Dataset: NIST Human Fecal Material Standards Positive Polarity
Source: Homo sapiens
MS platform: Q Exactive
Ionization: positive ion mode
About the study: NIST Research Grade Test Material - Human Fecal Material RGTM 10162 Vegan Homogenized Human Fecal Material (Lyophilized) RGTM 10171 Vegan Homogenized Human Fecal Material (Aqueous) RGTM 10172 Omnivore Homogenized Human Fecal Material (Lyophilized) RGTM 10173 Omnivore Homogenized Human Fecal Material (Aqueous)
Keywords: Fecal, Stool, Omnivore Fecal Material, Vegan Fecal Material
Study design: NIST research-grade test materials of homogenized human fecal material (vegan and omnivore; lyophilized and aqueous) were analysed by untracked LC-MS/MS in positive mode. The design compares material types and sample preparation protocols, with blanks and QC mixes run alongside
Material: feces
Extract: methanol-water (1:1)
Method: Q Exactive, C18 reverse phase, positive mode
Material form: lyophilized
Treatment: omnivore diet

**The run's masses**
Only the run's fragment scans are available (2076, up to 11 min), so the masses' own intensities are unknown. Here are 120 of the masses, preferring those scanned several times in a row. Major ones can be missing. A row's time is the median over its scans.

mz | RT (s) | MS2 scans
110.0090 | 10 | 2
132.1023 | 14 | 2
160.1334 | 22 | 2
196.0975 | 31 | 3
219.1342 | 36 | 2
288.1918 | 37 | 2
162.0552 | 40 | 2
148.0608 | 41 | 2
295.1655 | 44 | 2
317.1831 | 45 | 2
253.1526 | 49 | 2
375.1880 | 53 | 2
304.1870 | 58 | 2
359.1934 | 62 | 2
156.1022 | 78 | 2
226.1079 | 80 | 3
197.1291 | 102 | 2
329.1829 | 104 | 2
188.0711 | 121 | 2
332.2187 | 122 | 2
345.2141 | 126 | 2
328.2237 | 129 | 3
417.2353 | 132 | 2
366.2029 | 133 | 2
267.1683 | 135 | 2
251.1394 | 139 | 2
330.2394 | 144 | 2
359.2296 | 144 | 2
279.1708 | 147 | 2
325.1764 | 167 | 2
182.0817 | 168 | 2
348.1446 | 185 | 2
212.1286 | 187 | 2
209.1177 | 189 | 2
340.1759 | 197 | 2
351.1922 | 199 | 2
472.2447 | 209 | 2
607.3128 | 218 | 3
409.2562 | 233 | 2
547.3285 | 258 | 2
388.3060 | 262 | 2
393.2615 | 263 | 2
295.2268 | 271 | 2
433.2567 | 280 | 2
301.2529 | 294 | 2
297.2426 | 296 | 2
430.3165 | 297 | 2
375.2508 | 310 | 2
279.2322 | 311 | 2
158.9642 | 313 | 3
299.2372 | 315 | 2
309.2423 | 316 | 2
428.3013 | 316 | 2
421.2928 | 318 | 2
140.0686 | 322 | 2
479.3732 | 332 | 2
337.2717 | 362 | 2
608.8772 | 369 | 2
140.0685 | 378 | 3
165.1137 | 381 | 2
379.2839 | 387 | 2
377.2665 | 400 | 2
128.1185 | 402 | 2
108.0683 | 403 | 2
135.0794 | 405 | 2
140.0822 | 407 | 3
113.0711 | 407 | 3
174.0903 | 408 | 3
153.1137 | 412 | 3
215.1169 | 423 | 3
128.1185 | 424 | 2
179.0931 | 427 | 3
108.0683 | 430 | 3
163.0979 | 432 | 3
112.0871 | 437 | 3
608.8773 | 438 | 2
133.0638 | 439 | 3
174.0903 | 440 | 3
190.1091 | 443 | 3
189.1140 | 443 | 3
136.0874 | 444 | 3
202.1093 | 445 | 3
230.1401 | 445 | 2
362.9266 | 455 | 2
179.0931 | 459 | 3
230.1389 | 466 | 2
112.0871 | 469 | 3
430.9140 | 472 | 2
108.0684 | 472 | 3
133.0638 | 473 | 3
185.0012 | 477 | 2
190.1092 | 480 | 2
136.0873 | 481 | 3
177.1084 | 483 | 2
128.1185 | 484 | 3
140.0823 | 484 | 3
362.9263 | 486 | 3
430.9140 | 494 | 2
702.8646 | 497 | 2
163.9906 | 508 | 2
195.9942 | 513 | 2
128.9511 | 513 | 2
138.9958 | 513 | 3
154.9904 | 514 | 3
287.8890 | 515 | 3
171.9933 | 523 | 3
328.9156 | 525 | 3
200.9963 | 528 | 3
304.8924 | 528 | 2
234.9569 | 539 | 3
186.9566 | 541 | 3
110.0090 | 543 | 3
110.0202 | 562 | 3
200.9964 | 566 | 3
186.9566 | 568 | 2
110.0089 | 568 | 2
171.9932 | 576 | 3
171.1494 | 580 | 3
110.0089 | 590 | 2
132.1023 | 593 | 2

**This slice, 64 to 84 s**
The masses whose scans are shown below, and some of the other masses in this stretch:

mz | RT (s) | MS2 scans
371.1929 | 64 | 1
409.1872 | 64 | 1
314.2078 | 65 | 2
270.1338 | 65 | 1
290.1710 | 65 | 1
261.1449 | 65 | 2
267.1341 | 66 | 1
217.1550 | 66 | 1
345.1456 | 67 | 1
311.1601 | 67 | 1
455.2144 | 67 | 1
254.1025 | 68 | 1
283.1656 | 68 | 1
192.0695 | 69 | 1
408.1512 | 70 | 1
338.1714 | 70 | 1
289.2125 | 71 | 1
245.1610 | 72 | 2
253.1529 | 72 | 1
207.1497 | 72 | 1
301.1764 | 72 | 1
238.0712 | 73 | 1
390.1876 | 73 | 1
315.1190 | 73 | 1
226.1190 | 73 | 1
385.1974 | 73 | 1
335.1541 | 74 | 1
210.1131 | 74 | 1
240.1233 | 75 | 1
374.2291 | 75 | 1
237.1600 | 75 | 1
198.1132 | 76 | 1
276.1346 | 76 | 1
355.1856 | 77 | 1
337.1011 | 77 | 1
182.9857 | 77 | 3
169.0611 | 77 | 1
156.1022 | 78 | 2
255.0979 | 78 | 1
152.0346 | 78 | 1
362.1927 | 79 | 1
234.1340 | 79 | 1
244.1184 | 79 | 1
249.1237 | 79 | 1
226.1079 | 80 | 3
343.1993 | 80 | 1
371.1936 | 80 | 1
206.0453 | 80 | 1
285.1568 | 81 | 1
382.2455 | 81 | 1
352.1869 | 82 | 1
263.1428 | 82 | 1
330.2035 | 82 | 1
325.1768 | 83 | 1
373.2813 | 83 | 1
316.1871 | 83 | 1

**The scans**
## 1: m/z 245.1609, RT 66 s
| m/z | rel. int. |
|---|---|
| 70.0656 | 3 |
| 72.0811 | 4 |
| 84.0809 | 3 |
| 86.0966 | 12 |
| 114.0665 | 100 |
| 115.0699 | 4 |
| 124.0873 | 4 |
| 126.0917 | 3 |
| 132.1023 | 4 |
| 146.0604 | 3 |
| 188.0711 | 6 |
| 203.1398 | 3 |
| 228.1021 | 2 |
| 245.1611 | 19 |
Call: C10H21N4O3+; most likely C10H20N4O3 as [M+H]+. No structure assigned. (p = 0.95).
Possible structures for C10H20N4O3 [M+H]+ (probability):
  CCC(C)C(NC(=O)CN(C)C(=N)N)C(=O)O (0.10)
  CC(C)CC(NC(=O)CN(C)C(=N)N)C(=O)O (0.10)
  none of these (0.80)
Assigned peaks:
  m/z 245.1611 C10H21N4O3+ precursor
  m/z 114.0665 C4H8N3O+
  m/z 86.0966 C5H12N+

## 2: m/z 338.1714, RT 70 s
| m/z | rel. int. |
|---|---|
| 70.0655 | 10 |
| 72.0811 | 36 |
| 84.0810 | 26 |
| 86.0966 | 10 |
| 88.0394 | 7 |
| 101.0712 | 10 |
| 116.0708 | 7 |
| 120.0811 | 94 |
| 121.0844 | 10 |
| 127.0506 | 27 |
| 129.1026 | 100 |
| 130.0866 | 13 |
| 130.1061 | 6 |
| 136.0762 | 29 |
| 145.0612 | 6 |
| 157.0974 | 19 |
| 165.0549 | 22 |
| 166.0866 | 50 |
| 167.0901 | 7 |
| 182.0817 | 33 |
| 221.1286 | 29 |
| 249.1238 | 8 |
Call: C16H24N3O5+; most likely C16H23N3O5 as [M+H]+. No structure assigned. (p = 0.96).
Possible structures for C16H23N3O5 [M+H]+ (probability):
  Gly-Val-Tyr, CC(C)C(NC(=O)CN)C(=O)NC(Cc1ccc(O)cc1)C(=O)O (0.19)
  Val-Gly-Tyr, CC(C)C(N)C(=O)NCC(=O)NC(Cc1ccc(O)cc1)C(=O)O (0.04)
  none of these (0.77)
Assigned peaks:
  m/z 249.1238 C13H17N2O3+ (loss of C3H7NO2)
  m/z 221.1286 C12H17N2O2+
  m/z 182.0817 C9H12NO3+
  m/z 166.0866 C9H12NO2+
  m/z 165.0549 C9H9O3+
  m/z 157.0974 C7H13N2O2+
  m/z 145.0612 C5H9N2O3+
  m/z 136.0762 C8H10NO+
  m/z 130.0866 C6H12NO2+
  m/z 129.1026 C6H13N2O+
  m/z 127.0506 C5H7N2O2+
  m/z 120.0811 C8H10N+
  m/z 116.0708 C5H10NO2+
  m/z 101.0712 C4H9N2O+
  m/z 88.0394 C3H6NO2+
  m/z 86.0966 C5H12N+
  m/z 84.0810 C5H10N+
  m/z 72.0811 C4H10N+
  m/z 70.0655 C4H8N+

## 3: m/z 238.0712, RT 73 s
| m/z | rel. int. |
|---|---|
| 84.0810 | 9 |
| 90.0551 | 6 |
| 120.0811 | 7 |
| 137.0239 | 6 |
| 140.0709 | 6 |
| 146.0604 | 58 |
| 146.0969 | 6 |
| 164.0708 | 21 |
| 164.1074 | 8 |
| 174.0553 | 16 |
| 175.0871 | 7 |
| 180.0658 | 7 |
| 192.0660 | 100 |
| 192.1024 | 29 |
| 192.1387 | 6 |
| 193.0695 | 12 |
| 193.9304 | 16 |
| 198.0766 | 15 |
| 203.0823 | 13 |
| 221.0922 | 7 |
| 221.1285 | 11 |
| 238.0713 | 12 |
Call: Composition C11H12NO5+; not identified further. (p = 0.92).
Assigned peaks:
  m/z 238.0713 C11H12NO5+ precursor
  m/z 192.0660 C10H10NO3+ (loss of CH2O2)
  m/z 180.0658 C9H10NO3+ (loss of C2H2O2)
  m/z 174.0553 C10H8NO2+ (loss of CH2O2 + H2O)
  m/z 164.0708 C9H10NO2+ (loss of C2H2O3)
  m/z 146.0604 C9H8NO+ (loss of C2H4O4)
  m/z 140.0709 C7H10NO2+ (loss of C4H2O3)
  m/z 137.0239 C7H5O3+
  m/z 120.0811 C8H10N+
  m/z 90.0551 C3H8NO2+

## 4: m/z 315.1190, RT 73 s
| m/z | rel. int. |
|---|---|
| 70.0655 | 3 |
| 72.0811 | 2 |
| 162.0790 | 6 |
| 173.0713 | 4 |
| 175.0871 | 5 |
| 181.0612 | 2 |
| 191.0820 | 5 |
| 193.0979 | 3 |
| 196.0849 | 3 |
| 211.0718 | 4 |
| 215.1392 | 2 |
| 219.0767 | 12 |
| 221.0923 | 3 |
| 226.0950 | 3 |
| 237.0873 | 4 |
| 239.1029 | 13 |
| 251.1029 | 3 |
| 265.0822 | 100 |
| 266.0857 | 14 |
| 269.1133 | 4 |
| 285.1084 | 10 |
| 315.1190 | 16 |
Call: C13H19N2O7+; most likely C13H18N2O7 as [M+H]+. No structure assigned. (p = 0.98). Likely class: Carboxylic acids and derivatives.
Possible structures for C13H18N2O7 [M+H]+ (probability):
  COC1=C(NC(CO)C(=O)O)C=C(CO)CC1=NCC(=O)O (in silico) (0.11)
  none of these (0.89)
Assigned peaks:
  m/z 315.1190 C13H19N2O7+ precursor
  m/z 285.1084 C12H17N2O6+ (loss of CH2O)
  m/z 269.1133 C12H17N2O5+ (loss of CH2O2)
  m/z 265.0822 C12H13N2O5+
  m/z 239.1029 C11H15N2O4+ (loss of C2H4O3)
  m/z 237.0873 C11H13N2O4+ (loss of C2H6O3)
  m/z 219.0767 C11H11N2O3+
  m/z 191.0820 C10H11N2O2+
  m/z 175.0871 C10H11N2O+

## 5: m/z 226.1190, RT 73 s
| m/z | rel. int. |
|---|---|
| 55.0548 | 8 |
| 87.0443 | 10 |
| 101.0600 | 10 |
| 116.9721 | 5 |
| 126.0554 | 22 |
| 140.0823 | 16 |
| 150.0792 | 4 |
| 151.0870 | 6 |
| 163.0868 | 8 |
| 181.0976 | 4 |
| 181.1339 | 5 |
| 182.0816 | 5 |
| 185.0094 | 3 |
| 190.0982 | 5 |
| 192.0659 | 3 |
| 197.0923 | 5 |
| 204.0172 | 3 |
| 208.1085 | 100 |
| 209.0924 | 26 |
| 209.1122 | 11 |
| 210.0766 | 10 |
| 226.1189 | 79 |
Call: C10H16N3O3+; most likely C10H15N3O3 as [M+H]+. No structure assigned. (p = 0.72).
Assigned peaks:
  m/z 226.1189 C10H16N3O3+ precursor
  m/z 209.0924 C10H13N2O3+ (loss of NH3)
  m/z 208.1085 C10H14N3O2+ (loss of H2O)
  m/z 197.0923 C9H13N2O3+ (loss of CH3N)
  m/z 190.0982 C10H12N3O+ (loss of 2 H2O)
  m/z 182.0816 C9H12NO3+ (loss of CH4N2)
  m/z 163.0868 C9H11N2O+ (loss of CH5NO2)
  m/z 151.0870 C8H11N2O+ (loss of C2H5NO2)
  m/z 140.0823 C6H10N3O+ (loss of C4H6O2)
  m/z 126.0554 C6H8NO2+
  m/z 101.0600 C5H9O2+
  m/z 87.0443 C4H7O2+
  m/z 55.0548 C4H7+

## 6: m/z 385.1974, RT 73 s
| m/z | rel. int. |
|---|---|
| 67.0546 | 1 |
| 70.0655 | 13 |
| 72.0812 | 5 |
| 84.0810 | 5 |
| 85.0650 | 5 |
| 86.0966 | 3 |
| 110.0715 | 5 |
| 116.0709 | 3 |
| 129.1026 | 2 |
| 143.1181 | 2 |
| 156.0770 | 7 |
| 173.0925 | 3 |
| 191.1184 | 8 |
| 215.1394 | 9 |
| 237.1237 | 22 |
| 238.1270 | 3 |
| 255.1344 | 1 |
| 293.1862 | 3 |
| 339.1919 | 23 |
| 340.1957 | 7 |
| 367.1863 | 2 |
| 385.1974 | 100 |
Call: Ion C18H29N2O7+; neutral C18H28N2O7, RDBE 6; structure open.
Assigned peaks:
  m/z 385.1974 C18H29N2O7+ precursor
  m/z 367.1863 C18H27N2O6+ (loss of H2O)
  m/z 339.1919 C17H27N2O5+ (loss of CH2O2)
  m/z 293.1862 C16H25N2O3+ (loss of C2H4O4)
  m/z 255.1344 C12H19N2O4+
  m/z 237.1237 C12H17N2O3+
  m/z 215.1394 C10H19N2O3+
  m/z 191.1184 C11H15N2O+
  m/z 173.0925 C7H13N2O3+
  m/z 143.1181 C7H15N2O+
  m/z 129.1026 C6H13N2O+
  m/z 116.0709 C5H10NO2+
  m/z 86.0966 C5H12N+
  m/z 85.0650 C5H9O+
  m/z 84.0810 C5H10N+
  m/z 72.0812 C4H10N+
  m/z 70.0655 C4H8N+
  m/z 67.0546 C5H7+

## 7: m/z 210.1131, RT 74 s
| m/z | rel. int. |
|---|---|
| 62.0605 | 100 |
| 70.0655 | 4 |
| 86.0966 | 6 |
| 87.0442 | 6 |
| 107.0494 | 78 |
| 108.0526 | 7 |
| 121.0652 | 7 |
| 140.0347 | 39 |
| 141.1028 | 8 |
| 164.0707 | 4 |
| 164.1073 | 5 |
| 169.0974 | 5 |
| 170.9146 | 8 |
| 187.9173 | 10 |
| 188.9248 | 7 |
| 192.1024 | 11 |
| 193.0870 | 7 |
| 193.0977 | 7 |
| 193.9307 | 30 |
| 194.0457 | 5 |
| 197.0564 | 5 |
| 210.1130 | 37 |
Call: C11H16NO3+; most likely C11H15NO3 as [M+H]+. No structure assigned. (p = 0.93).
Possible structures for C11H15NO3 [M+H]+ (probability):
  N-(2-hydroxyethyl)-3-(4-hydroxyphenyl)propanamide, O=C(CCc1ccc(O)cc1)NCCO (0.14)
  NCCOC(=O)CCc1ccc(O)cc1 (in silico) (0.11)
  none of these (0.75)
Assigned peaks:
  m/z 210.1130 C11H16NO3+ precursor
  m/z 193.0870 C11H13O3+ (loss of NH3)
  m/z 192.1024 C11H14NO2+ (loss of H2O)
  m/z 164.1073 C10H14NO+ (loss of CH2O2)
  m/z 140.0347 C6H6NO3+ (loss of C5H10)
  m/z 121.0652 C8H9O+ (loss of C3H7NO2)
  m/z 107.0494 C7H7O+
  m/z 87.0442 C4H7O2+
  m/z 86.0966 C5H12N+
  m/z 70.0655 C4H8N+
  m/z 62.0605 C2H8NO+

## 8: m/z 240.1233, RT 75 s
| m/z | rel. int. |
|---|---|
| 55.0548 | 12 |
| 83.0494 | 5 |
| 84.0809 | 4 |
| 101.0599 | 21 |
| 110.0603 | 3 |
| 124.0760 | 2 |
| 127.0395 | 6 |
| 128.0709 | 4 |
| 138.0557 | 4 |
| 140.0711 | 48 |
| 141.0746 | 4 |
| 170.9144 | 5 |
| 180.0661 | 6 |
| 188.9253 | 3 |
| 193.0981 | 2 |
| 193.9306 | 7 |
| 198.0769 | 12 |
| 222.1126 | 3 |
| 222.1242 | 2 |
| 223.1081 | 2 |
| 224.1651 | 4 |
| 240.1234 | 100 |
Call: Composition C12H18NO4+; not identified further. (p = 0.96).
Assigned peaks:
  m/z 240.1234 C12H18NO4+ precursor
  m/z 222.1126 C12H16NO3+ (loss of H2O)
  m/z 198.0769 C9H12NO4+ (loss of C3H6)
  m/z 180.0661 C9H10NO3+ (loss of C3H8O)
  m/z 140.0711 C7H10NO2+
  m/z 138.0557 C7H8NO2+
  m/z 128.0709 C6H10NO2+
  m/z 127.0395 C6H7O3+
  m/z 124.0760 C7H10NO+
  m/z 110.0603 C6H8NO+
  m/z 101.0599 C5H9O2+
  m/z 84.0809 C5H10N+
  m/z 83.0494 C5H7O+
  m/z 55.0548 C4H7+

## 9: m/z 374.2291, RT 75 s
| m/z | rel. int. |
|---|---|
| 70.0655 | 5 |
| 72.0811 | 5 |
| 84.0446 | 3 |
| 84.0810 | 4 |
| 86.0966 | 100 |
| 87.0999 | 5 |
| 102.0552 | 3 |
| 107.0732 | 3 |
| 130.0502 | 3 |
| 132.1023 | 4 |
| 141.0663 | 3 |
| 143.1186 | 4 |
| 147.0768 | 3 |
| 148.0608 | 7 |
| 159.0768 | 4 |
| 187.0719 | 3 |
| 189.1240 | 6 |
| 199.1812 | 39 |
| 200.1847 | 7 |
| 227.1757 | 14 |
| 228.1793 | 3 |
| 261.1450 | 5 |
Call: C17H32N3O6+; most likely C17H31N3O6 as [M+H]+. No structure assigned. (p = 1.00).
Possible structures for C17H31N3O6 [M+H]+ (probability):
  Leu-Leu-Glu, CC(C)CC(N)C(=O)NC(CC(C)C)C(=O)NC(CCC(=O)O)C(=O)O (0.11)
  Ile-Leu-Glu, CCC(C)C(N)C(=O)NC(CC(C)C)C(=O)NC(CCC(=O)O)C(=O)O (0.06)
  Ile-Ile-Glu, CCC(C)C(N)C(=O)NC(C(=O)NC(CCC(=O)O)C(=O)O)C(C)CC (0.04)
  none of these (0.79)
Assigned peaks:
  m/z 261.1450 C11H21N2O5+
  m/z 227.1757 C12H23N2O2+
  m/z 199.1812 C11H23N2O+
  m/z 189.1240 C8H17N2O3+
  m/z 159.0768 C6H11N2O3+
  m/z 148.0608 C5H10NO4+
  m/z 132.1023 C6H14NO2+
  m/z 86.0966 C5H12N+
  m/z 84.0810 C5H10N+
  m/z 72.0811 C4H10N+
  m/z 70.0655 C4H8N+

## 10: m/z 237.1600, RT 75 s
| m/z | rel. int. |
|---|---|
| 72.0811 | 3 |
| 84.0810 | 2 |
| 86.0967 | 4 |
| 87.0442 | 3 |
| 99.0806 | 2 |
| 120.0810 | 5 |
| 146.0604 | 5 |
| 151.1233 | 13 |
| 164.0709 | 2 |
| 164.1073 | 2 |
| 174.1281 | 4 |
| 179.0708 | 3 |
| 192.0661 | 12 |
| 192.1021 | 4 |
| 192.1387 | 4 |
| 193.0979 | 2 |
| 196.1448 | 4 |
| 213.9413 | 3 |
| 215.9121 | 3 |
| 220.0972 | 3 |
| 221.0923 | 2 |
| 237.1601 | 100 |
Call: Tentative composition C13H21N2O2+. A better scan would help confirm this. (p = 0.72).
Assigned peaks:
  m/z 237.1601 C13H21N2O2+ precursor
  m/z 193.0979 C10H13N2O2+ (loss of C3H8)
  m/z 192.1387 C12H18NO+ (loss of CH3NO)
  m/z 192.1021 C11H14NO2+ (loss of C2H7N)
  m/z 174.1281 C12H16N+ (loss of CH5NO2)
  m/z 164.1073 C10H14NO+ (loss of C3H7NO)
  m/z 164.0709 C9H10NO2+ (loss of C4H11N)
  m/z 151.1233 C9H15N2+ (loss of C4H6O2)
  m/z 120.0810 C8H10N+
  m/z 99.0806 C6H11O+
  m/z 87.0442 C4H7O2+
  m/z 86.0967 C5H12N+
  m/z 84.0810 C5H10N+
  m/z 72.0811 C4H10N+

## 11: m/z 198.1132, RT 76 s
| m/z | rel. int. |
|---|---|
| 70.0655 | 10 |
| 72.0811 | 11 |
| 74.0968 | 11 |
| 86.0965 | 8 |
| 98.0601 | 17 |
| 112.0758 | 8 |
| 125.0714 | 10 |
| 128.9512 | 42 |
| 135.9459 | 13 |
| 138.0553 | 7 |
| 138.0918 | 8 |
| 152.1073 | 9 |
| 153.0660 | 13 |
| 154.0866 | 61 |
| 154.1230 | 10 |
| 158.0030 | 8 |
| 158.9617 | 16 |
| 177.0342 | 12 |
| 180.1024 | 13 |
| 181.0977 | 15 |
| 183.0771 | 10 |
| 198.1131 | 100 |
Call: C10H16NO3+; most likely C10H15NO3 as [M+H]+. No structure assigned. A better scan would help confirm this. (p = 0.75).
Assigned peaks:
  m/z 198.1131 C10H16NO3+ precursor
  m/z 180.1024 C10H14NO2+ (loss of H2O)
  m/z 154.1230 C9H16NO+ (loss of CO2)
  m/z 154.0866 C8H12NO2+ (loss of C2H4O)
  m/z 152.1073 C9H14NO+ (loss of CH2O2)
  m/z 138.0918 C8H12NO+ (loss of C2H4O2)
  m/z 138.0553 C7H8NO2+ (loss of C3H8O)
  m/z 112.0758 C6H10NO+ (loss of C4H6O2)
  m/z 98.0601 C5H8NO+
  m/z 86.0965 C5H12N+
  m/z 74.0968 C4H12N+
  m/z 72.0811 C4H10N+
  m/z 70.0655 C4H8N+

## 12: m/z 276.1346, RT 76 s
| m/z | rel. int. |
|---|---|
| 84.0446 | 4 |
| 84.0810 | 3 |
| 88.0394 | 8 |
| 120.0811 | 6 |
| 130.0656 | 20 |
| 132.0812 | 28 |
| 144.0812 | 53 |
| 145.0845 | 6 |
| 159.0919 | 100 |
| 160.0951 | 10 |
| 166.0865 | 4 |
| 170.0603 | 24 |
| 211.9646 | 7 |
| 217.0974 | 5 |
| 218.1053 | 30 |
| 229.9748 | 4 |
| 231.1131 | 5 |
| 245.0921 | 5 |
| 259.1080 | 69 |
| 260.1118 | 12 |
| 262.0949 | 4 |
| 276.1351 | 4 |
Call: Composition C14H18N3O3+; not identified further. (p = 1.00).
Assigned peaks:
  m/z 276.1351 C14H18N3O3+ precursor
  m/z 259.1080 C14H15N2O3+ (loss of NH3)
  m/z 245.0921 C13H13N2O3+ (loss of CH5N)
  m/z 231.1131 C13H15N2O2+ (loss of CH3NO)
  m/z 218.1053 C12H14N2O2+•
  m/z 217.0974 C12H13N2O2+ (loss of C2H5NO)
  m/z 170.0603 C11H8NO+
  m/z 166.0865 C9H12NO2+
  m/z 159.0919 C10H11N2+
  m/z 144.0812 C10H10N+
  m/z 132.0812 C9H10N+
  m/z 130.0656 C9H8N+
  m/z 120.0811 C8H10N+
  m/z 88.0394 C3H6NO2+
  m/z 84.0446 C4H6NO+

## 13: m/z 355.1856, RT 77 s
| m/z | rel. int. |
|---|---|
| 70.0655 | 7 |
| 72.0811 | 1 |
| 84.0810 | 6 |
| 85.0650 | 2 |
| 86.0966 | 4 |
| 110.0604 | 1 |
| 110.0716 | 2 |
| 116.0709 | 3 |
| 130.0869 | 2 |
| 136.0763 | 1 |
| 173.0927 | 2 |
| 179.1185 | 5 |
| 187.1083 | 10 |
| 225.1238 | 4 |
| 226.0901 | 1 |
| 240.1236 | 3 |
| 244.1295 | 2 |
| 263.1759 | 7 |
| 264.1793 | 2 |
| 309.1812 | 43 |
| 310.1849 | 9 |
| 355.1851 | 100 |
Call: Tentative composition C17H27N2O6+. A better scan would help confirm this. (p = 0.85).
Assigned peaks:
  m/z 355.1851 C17H27N2O6+ precursor
  m/z 309.1812 C16H25N2O4+ (loss of CH2O2)
  m/z 263.1759 C15H23N2O2+ (loss of C2H4O4)
  m/z 240.1236 C12H18NO4+
  m/z 225.1238 C11H17N2O3+
  m/z 187.1083 C8H15N2O3+
  m/z 179.1185 C10H15N2O+
  m/z 173.0927 C7H13N2O3+
  m/z 130.0869 C6H12NO2+
  m/z 116.0709 C5H10NO2+
  m/z 86.0966 C5H12N+
  m/z 85.0650 C5H9O+
  m/z 84.0810 C5H10N+
  m/z 70.0655 C4H8N+

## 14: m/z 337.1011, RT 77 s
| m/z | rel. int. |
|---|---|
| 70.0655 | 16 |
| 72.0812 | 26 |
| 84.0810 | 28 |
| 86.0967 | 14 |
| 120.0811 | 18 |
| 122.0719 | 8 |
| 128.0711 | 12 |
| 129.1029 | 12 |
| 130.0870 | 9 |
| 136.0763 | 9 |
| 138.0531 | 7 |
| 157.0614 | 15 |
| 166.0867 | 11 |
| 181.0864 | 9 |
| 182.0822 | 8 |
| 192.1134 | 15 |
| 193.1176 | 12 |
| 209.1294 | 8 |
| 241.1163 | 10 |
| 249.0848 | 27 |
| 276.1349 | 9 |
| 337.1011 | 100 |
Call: Appears at about the same time as scan 4, and the two masses fit one molecule, C13H18N2O7, as [M+H]+ there and [M+Na]+ here. The ion is then C13H18N2NaO7+.
Assigned peaks:
  m/z 337.1011 C13H18N2NaO7+ precursor
  m/z 249.0848 C10H14N2NaO4+ (loss of C3H4O3)
  m/z 209.1294 C11H17N2O2+
  m/z 182.0822 C9H12NO3+
  m/z 181.0864 C10H13O3+
  m/z 166.0867 C9H12NO2+
  m/z 157.0614 C6H9N2O3+
  m/z 138.0531 C5H9NNaO2+
  m/z 136.0763 C8H10NO+
  m/z 130.0870 C6H12NO2+
  m/z 129.1029 C6H13N2O+
  m/z 128.0711 C6H10NO2+
  m/z 120.0811 C8H10N+
  m/z 86.0967 C5H12N+
  m/z 84.0810 C5H10N+
  m/z 72.0812 C4H10N+
  m/z 70.0655 C4H8N+

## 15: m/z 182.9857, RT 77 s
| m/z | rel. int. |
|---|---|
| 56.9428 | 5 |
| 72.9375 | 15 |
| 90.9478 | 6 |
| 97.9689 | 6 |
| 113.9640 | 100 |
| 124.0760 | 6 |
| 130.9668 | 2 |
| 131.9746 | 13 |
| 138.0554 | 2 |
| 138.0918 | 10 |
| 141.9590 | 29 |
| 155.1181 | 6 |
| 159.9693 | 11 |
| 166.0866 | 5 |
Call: Likely inorganic or metal-containing ion. (p = 0.80)

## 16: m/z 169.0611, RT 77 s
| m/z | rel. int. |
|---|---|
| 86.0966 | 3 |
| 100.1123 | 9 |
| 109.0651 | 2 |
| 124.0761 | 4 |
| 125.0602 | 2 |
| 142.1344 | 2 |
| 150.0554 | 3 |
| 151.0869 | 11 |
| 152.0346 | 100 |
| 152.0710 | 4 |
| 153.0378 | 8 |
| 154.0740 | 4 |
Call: C7H9N2O3+; most likely C7H8N2O3 as [M+H]+. No structure assigned. (p = 0.71).
Assigned peaks:
  m/z 152.0346 C7H6NO3+ (loss of NH3)

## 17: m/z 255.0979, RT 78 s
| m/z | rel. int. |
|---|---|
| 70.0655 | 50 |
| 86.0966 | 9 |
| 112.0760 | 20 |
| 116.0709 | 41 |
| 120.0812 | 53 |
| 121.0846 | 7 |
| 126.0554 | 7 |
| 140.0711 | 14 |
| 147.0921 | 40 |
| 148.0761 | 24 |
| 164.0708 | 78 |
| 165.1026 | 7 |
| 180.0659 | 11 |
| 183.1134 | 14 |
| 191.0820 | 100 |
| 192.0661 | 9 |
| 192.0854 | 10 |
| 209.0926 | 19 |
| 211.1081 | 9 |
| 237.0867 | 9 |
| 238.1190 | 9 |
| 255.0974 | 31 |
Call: Composition C11H15N2O5+; not identified further. (p = 0.99).
Assigned peaks:
  m/z 255.0974 C11H15N2O5+ precursor
  m/z 237.0867 C11H13N2O4+ (loss of H2O)
  m/z 211.1081 C10H15N2O3+ (loss of CO2)
  m/z 209.0926 C10H13N2O3+ (loss of CH2O2)
  m/z 192.0661 C10H10NO3+ (loss of CH5NO2)
  m/z 191.0820 C10H11N2O2+ (loss of CH2O2 + H2O)
  m/z 183.1134 C9H15N2O2+ (loss of C2O3)
  m/z 180.0659 C9H10NO3+ (loss of C2H5NO2)
  m/z 165.1026 C9H13N2O+ (loss of C2H2O4)
  m/z 164.0708 C9H10NO2+ (loss of C2H5NO3)
  m/z 148.0761 C9H10NO+
  m/z 147.0921 C9H11N2+
  m/z 140.0711 C7H10NO2+
  m/z 126.0554 C6H8NO2+
  m/z 120.0812 C8H10N+
  m/z 116.0709 C5H10NO2+
  m/z 112.0760 C6H10NO+
  m/z 86.0966 C5H12N+
  m/z 70.0655 C4H8N+

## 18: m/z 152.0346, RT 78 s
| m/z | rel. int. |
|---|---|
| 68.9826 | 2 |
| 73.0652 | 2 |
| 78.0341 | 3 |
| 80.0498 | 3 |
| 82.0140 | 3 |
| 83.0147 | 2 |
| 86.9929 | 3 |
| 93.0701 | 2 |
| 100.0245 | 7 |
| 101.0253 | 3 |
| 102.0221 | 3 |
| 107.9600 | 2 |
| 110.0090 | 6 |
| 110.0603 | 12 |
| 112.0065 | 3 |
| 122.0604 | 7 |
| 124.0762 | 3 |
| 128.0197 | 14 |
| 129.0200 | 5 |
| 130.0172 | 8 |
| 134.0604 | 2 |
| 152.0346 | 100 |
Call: Elutes with scan 16, and together they fit one molecule, C7H8N2O3, as [M+H]+ there and [M+H-NH3]+ here. So this ion is probably C7H6NO3+.

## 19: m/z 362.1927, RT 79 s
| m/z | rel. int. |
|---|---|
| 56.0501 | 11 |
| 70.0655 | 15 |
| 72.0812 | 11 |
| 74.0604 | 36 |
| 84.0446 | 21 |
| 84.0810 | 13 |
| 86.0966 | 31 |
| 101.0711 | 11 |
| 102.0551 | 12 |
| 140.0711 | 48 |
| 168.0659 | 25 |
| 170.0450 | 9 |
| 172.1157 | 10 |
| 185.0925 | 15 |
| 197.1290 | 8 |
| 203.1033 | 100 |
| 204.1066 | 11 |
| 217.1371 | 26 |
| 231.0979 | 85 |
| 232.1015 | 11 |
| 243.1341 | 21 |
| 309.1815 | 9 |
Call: C15H28N3O7+; most likely C15H27N3O7 as [M+H]+. No structure assigned. (p = 0.97). Likely class: Polypeptides.
Possible structures for C15H27N3O7 [M+H]+ (probability):
  Thr-Glu-Leu, CC(C)CC(NC(=O)C(CCC(=O)O)NC(=O)C(N)C(C)O)C(=O)O (0.25)
  Thr-Glu-Ile, CCC(C)C(NC(=O)C(CCC(=O)O)NC(=O)C(N)C(C)O)C(=O)O (0.09)
  none of these (0.66)
Assigned peaks:
  m/z 243.1341 C11H19N2O4+
  m/z 231.0979 C9H15N2O5+
  m/z 203.1033 C8H15N2O4+
  m/z 197.1290 C10H17N2O2+
  m/z 185.0925 C8H13N2O3+
  m/z 170.0450 C7H8NO4+
  m/z 168.0659 C8H10NO3+
  m/z 140.0711 C7H10NO2+
  m/z 102.0551 C4H8NO2+
  m/z 101.0711 C4H9N2O+
  m/z 86.0966 C5H12N+
  m/z 84.0810 C5H10N+
  m/z 84.0446 C4H6NO+
  m/z 74.0604 C3H8NO+
  m/z 72.0812 C4H10N+
  m/z 70.0655 C4H8N+
  m/z 56.0501 C3H6N+

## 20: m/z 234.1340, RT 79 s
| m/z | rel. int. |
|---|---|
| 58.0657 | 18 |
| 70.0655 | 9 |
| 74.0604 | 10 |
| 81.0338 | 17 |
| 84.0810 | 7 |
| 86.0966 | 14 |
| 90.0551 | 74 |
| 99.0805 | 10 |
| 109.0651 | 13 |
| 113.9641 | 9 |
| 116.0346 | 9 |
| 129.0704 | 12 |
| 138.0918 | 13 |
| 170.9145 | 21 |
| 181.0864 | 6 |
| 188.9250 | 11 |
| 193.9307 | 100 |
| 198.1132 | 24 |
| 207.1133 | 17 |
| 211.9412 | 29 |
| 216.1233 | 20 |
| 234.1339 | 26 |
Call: Tentative composition C10H20NO5+. This spectrum alone may not be enough to confirm it. (p = 0.73).
Possible structures for C10H19NO5 [M+H]+ (probability):
  CC(O)C(C)(C)C(O)C(=O)NCCC(=O)O (0.24)
  none of these (0.76)
Assigned peaks:
  m/z 234.1339 C10H20NO5+ precursor
  m/z 216.1233 C10H18NO4+ (loss of H2O)
  m/z 198.1132 C10H16NO3+ (loss of 2 H2O)
  m/z 181.0864 C10H13O3+ (loss of 2 H2O + NH3)
  m/z 138.0918 C8H12NO+
  m/z 116.0346 C4H6NO3+
  m/z 109.0651 C7H9O+
  m/z 99.0805 C6H11O+
  m/z 90.0551 C3H8NO2+
  m/z 86.0966 C5H12N+
  m/z 84.0810 C5H10N+
  m/z 81.0338 C5H5O+
  m/z 74.0604 C3H8NO+
  m/z 70.0655 C4H8N+
  m/z 58.0657 C3H8N+

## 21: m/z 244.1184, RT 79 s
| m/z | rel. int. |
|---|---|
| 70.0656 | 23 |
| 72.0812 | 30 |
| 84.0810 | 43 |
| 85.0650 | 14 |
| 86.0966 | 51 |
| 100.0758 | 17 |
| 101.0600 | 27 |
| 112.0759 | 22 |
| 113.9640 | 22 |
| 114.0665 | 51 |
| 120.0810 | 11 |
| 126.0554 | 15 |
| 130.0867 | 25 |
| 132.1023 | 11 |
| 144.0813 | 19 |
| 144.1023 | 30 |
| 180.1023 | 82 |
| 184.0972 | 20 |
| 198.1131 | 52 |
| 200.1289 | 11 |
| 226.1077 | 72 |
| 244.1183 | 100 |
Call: Composition C11H18NO5+; not identified further. (p = 0.99).
Assigned peaks:
  m/z 244.1183 C11H18NO5+ precursor
  m/z 226.1077 C11H16NO4+ (loss of H2O)
  m/z 200.1289 C10H18NO3+ (loss of CO2)
  m/z 198.1131 C10H16NO3+ (loss of CH2O2)
  m/z 184.0972 C9H14NO3+ (loss of C2H4O2)
  m/z 180.1023 C10H14NO2+ (loss of CH2O2 + H2O)
  m/z 144.1023 C7H14NO2+
  m/z 144.0813 C10H10N+
  m/z 132.1023 C6H14NO2+
  m/z 130.0867 C6H12NO2+
  m/z 126.0554 C6H8NO2+
  m/z 120.0810 C8H10N+
  m/z 112.0759 C6H10NO+
  m/z 101.0600 C5H9O2+
  m/z 100.0758 C5H10NO+
  m/z 86.0966 C5H12N+
  m/z 85.0650 C5H9O+
  m/z 84.0810 C5H10N+
  m/z 72.0812 C4H10N+
  m/z 70.0656 C4H8N+

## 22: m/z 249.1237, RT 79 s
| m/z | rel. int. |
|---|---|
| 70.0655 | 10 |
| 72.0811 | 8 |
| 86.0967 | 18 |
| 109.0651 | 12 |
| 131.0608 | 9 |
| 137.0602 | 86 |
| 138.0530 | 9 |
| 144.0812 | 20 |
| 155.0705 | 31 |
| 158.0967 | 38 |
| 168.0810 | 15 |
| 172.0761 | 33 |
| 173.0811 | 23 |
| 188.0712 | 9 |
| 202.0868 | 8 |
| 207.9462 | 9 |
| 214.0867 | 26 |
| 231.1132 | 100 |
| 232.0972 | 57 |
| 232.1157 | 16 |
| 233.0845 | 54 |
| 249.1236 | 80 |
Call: Composition C13H17N2O3+; not identified further. (p = 0.97).
Assigned peaks:
  m/z 249.1236 C13H17N2O3+ precursor
  m/z 232.0972 C13H14NO3+ (loss of NH3)
  m/z 231.1132 C13H15N2O2+ (loss of H2O)
  m/z 214.0867 C13H12NO2+ (loss of H2O + NH3)
  m/z 202.0868 C12H12NO2+ (loss of CH5NO)
  m/z 188.0712 C11H10NO2+ (loss of C2H7NO)
  m/z 172.0761 C11H10NO+ (loss of C2H7NO2)
  m/z 168.0810 C12H10N+
  m/z 158.0967 C11H12N+ (loss of C2H5NO3)
  m/z 155.0705 C8H11O3+ (loss of C5H6N2)
  m/z 144.0812 C10H10N+
  m/z 137.0602 C8H9O2+
  m/z 131.0608 C8H7N2+
  m/z 109.0651 C7H9O+
  m/z 86.0967 C5H12N+
  m/z 72.0811 C4H10N+
  m/z 70.0655 C4H8N+

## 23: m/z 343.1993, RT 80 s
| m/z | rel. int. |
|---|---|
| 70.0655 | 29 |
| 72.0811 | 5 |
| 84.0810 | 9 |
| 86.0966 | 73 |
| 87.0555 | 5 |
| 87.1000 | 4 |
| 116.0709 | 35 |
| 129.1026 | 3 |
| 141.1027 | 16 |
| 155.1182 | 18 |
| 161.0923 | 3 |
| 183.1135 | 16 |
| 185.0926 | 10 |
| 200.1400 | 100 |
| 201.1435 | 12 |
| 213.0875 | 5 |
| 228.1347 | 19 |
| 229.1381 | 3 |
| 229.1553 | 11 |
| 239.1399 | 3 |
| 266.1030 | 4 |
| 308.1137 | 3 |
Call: C15H27N4O5+; most likely C15H26N4O5 as [M+H]+. No structure assigned. (p = 0.98).
Possible structures for C15H26N4O5 [M+H]+ (probability):
  Asn-Ile-Pro, CCC(C)C(NC(=O)C(N)CC(N)=O)C(=O)N1CCCC1C(=O)O (0.27)
  Asn-Leu-Pro, CC(C)CC(NC(=O)C(N)CC(N)=O)C(=O)N1CCCC1C(=O)O (0.09)
  none of these (0.64)
Assigned peaks:
  m/z 229.1553 C11H21N2O3+
  m/z 228.1347 C10H18N3O3+
  m/z 213.0875 C9H13N2O4+
  m/z 200.1400 C9H18N3O2+
  m/z 185.0926 C8H13N2O3+
  m/z 183.1135 C9H15N2O2+
  m/z 155.1182 C8H15N2O+
  m/z 141.1027 C7H13N2O+
  m/z 116.0709 C5H10NO2+
  m/z 87.0555 C3H7N2O+
  m/z 86.0966 C5H12N+
  m/z 84.0810 C5H10N+
  m/z 72.0811 C4H10N+
  m/z 70.0655 C4H8N+

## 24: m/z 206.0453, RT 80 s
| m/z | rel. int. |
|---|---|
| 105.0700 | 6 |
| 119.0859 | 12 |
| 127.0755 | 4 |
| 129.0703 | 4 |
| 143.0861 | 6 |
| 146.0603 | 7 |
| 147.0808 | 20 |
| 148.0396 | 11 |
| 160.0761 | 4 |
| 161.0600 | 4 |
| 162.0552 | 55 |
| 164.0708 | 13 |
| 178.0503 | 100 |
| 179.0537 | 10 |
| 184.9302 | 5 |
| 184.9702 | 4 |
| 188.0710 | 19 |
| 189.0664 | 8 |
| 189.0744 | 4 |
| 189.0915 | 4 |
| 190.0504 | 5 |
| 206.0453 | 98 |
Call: Reads as calcium adduct ion (CaC5H11N4ONa+). (p = 0.60)

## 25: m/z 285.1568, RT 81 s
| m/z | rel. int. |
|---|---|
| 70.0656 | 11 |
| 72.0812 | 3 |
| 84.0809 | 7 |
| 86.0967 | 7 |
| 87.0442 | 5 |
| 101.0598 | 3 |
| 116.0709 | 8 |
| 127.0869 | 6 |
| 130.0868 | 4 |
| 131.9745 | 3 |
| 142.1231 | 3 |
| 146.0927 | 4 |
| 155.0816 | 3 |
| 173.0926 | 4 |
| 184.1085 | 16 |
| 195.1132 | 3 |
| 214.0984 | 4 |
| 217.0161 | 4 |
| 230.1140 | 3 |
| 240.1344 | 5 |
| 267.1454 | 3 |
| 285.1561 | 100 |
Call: Tentative composition C12H21N4O4+. (p = 0.74).
Assigned peaks:
  m/z 285.1561 C12H21N4O4+ precursor
  m/z 267.1454 C12H19N4O3+ (loss of H2O)
  m/z 240.1344 C11H18N3O3+ (loss of CH3NO)
  m/z 230.1140 C9H16N3O4+ (loss of C3H5N)
  m/z 214.0984 C12H12N3O+
  m/z 195.1132 C10H15N2O2+ (loss of C2H6N2O2)
  m/z 184.1085 C8H14N3O2+
  m/z 173.0926 C7H13N2O3+
  m/z 155.0816 C7H11N2O2+
  m/z 146.0927 C5H12N3O2+
  m/z 142.1231 C8H16NO+
  m/z 130.0868 C6H12NO2+
  m/z 127.0869 C6H11N2O+
  m/z 116.0709 C5H10NO2+
  m/z 101.0598 C5H9O2+
  m/z 87.0442 C4H7O2+
  m/z 86.0967 C5H12N+
  m/z 84.0809 C5H10N+
  m/z 72.0812 C4H10N+
  m/z 70.0656 C4H8N+

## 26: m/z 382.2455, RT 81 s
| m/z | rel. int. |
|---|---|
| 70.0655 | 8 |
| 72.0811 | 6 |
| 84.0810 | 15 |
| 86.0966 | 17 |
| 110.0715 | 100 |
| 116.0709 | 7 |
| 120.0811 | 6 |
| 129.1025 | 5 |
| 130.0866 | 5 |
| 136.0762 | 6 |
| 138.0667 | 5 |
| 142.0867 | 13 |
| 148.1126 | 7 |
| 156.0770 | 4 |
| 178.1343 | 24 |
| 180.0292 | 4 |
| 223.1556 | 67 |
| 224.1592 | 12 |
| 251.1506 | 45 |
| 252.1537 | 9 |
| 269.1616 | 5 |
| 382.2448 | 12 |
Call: Tentatively CCC(C)C(NC(=O)C(Cc1cnc[nH]1)NC(=O)C(N)CC(C)C)C(=O)O or a related isomer (C18H31N5O4, [M+H]+). (p = 0.52).
Assigned peaks:
  m/z 382.2448 C18H32N5O4+ precursor
  m/z 269.1616 C12H21N4O3+
  m/z 251.1506 C12H19N4O2+
  m/z 223.1556 C11H19N4O+
  m/z 180.0292 C8H6NO4+
  m/z 178.1343 C10H16N3+
  m/z 148.1126 C10H14N+
  m/z 142.0867 C7H12NO2+
  m/z 138.0667 C6H8N3O+
  m/z 136.0762 C8H10NO+
  m/z 130.0866 C6H12NO2+
  m/z 129.1025 C6H13N2O+
  m/z 120.0811 C8H10N+
  m/z 116.0709 C5H10NO2+
  m/z 110.0715 C5H8N3+
  m/z 86.0966 C5H12N+
  m/z 84.0810 C5H10N+
  m/z 72.0811 C4H10N+
  m/z 70.0655 C4H8N+

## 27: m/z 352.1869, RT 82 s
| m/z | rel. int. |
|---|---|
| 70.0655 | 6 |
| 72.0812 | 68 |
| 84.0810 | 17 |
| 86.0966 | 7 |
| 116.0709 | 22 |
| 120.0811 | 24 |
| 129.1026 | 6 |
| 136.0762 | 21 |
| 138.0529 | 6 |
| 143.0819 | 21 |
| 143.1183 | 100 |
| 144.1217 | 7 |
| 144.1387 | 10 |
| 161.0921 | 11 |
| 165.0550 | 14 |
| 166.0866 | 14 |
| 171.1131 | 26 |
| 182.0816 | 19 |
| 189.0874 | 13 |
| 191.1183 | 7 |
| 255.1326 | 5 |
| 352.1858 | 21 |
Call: Tentatively Ala-Val-Tyr, CC(N)C(=O)NC(C(=O)NC(Cc1ccc(O)cc1)C(=O)O)C(C)C or a related isomer (C17H25N3O5, [M+H]+). (p = 0.50).
Assigned peaks:
  m/z 352.1858 C17H26N3O5+ precursor
  m/z 191.1183 C11H15N2O+
  m/z 189.0874 C7H13N2O4+
  m/z 182.0816 C9H12NO3+
  m/z 171.1131 C8H15N2O2+
  m/z 166.0866 C9H12NO2+
  m/z 165.0550 C9H9O3+
  m/z 161.0921 C6H13N2O3+
  m/z 144.1387 C8H18NO+
  m/z 143.1183 C7H15N2O+
  m/z 143.0819 C6H11N2O2+
  m/z 136.0762 C8H10NO+
  m/z 129.1026 C6H13N2O+
  m/z 120.0811 C8H10N+
  m/z 116.0709 C5H10NO2+
  m/z 86.0966 C5H12N+
  m/z 84.0810 C5H10N+
  m/z 72.0812 C4H10N+
  m/z 70.0655 C4H8N+

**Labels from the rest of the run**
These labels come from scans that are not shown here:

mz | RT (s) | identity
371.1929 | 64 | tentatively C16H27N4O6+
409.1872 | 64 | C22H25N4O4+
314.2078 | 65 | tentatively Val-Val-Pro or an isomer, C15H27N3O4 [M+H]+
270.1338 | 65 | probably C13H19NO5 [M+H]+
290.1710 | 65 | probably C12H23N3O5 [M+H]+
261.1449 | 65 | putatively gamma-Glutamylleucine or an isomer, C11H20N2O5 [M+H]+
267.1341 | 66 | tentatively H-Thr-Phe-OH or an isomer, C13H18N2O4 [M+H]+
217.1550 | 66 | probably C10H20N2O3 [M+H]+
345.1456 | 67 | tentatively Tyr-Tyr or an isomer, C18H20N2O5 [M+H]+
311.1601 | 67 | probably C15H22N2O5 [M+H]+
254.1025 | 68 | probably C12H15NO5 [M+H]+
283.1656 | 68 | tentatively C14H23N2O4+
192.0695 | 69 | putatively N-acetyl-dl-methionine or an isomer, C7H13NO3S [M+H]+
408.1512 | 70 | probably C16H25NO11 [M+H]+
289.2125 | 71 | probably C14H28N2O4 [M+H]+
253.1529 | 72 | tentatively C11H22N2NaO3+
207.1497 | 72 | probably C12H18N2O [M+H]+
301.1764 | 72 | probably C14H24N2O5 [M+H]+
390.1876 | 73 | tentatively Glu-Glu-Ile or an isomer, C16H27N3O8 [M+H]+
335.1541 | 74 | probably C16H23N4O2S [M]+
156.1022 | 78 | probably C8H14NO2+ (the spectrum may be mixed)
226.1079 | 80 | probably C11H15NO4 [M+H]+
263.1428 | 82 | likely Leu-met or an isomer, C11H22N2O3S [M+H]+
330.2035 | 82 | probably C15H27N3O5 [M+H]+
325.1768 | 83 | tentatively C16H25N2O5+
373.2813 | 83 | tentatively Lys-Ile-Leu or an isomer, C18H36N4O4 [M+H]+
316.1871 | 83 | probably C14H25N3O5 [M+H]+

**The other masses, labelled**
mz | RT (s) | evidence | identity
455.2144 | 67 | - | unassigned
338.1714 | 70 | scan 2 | probably C16H23N3O5 [M+H]+
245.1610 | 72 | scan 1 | probably C10H20N4O3 [M+H]+
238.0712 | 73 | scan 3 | C11H12NO5+
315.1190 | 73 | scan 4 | probably C13H18N2O7 [M+H]+
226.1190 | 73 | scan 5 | probably C10H15N3O3 [M+H]+
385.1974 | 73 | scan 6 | C18H29N2O7+
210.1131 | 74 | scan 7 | probably C11H15NO3 [M+H]+
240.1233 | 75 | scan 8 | C12H18NO4+
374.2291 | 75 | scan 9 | probably C17H31N3O6 [M+H]+
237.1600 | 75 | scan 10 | tentatively C13H21N2O2+
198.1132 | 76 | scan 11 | probably C10H15NO3 [M+H]+
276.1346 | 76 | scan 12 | C14H18N3O3+
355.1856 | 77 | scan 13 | tentatively C17H27N2O6+
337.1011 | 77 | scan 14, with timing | probably [M+Na]+ of the molecule that gives 315.1190 (C13H18N2O7)
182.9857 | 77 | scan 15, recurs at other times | probably an inorganic or metal-containing ion (perhaps background, or a peak's tail)
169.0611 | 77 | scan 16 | probably C7H8N2O3 [M+H]+
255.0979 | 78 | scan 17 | C11H15N2O5+
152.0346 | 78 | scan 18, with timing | probably [M+H-NH3]+ of the molecule that gives 169.0611 (C7H8N2O3)
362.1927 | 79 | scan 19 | probably C15H27N3O7 [M+H]+
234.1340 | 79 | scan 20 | tentatively C10H20NO5+
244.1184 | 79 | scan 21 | C11H18NO5+
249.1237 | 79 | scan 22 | C13H17N2O3+
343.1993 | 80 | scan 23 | probably C15H26N4O5 [M+H]+
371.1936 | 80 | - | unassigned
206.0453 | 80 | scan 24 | probably a calcium adduct ion
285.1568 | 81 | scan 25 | tentatively C12H21N4O4+
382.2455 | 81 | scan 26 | tentatively CCC(C)C(NC(=O)C(Cc1cnc[nH]1)NC(=O)C(N)CC(C)C)C(=O)O or an isomer, C18H31N5O4 [M+H]+
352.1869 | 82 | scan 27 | tentatively Ala-Val-Tyr or an isomer, C17H25N3O5 [M+H]+

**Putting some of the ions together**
- At 73 s, 2 masses probably come from one molecule, C13H18N2O7: 315.1190 [M+H]+ and 337.1011 [M+Na]+.
- At 77 s, 2 masses probably come from one molecule, C7H8N2O3: 169.0611 [M+H]+ and 152.0346 [M+H-NH3]+.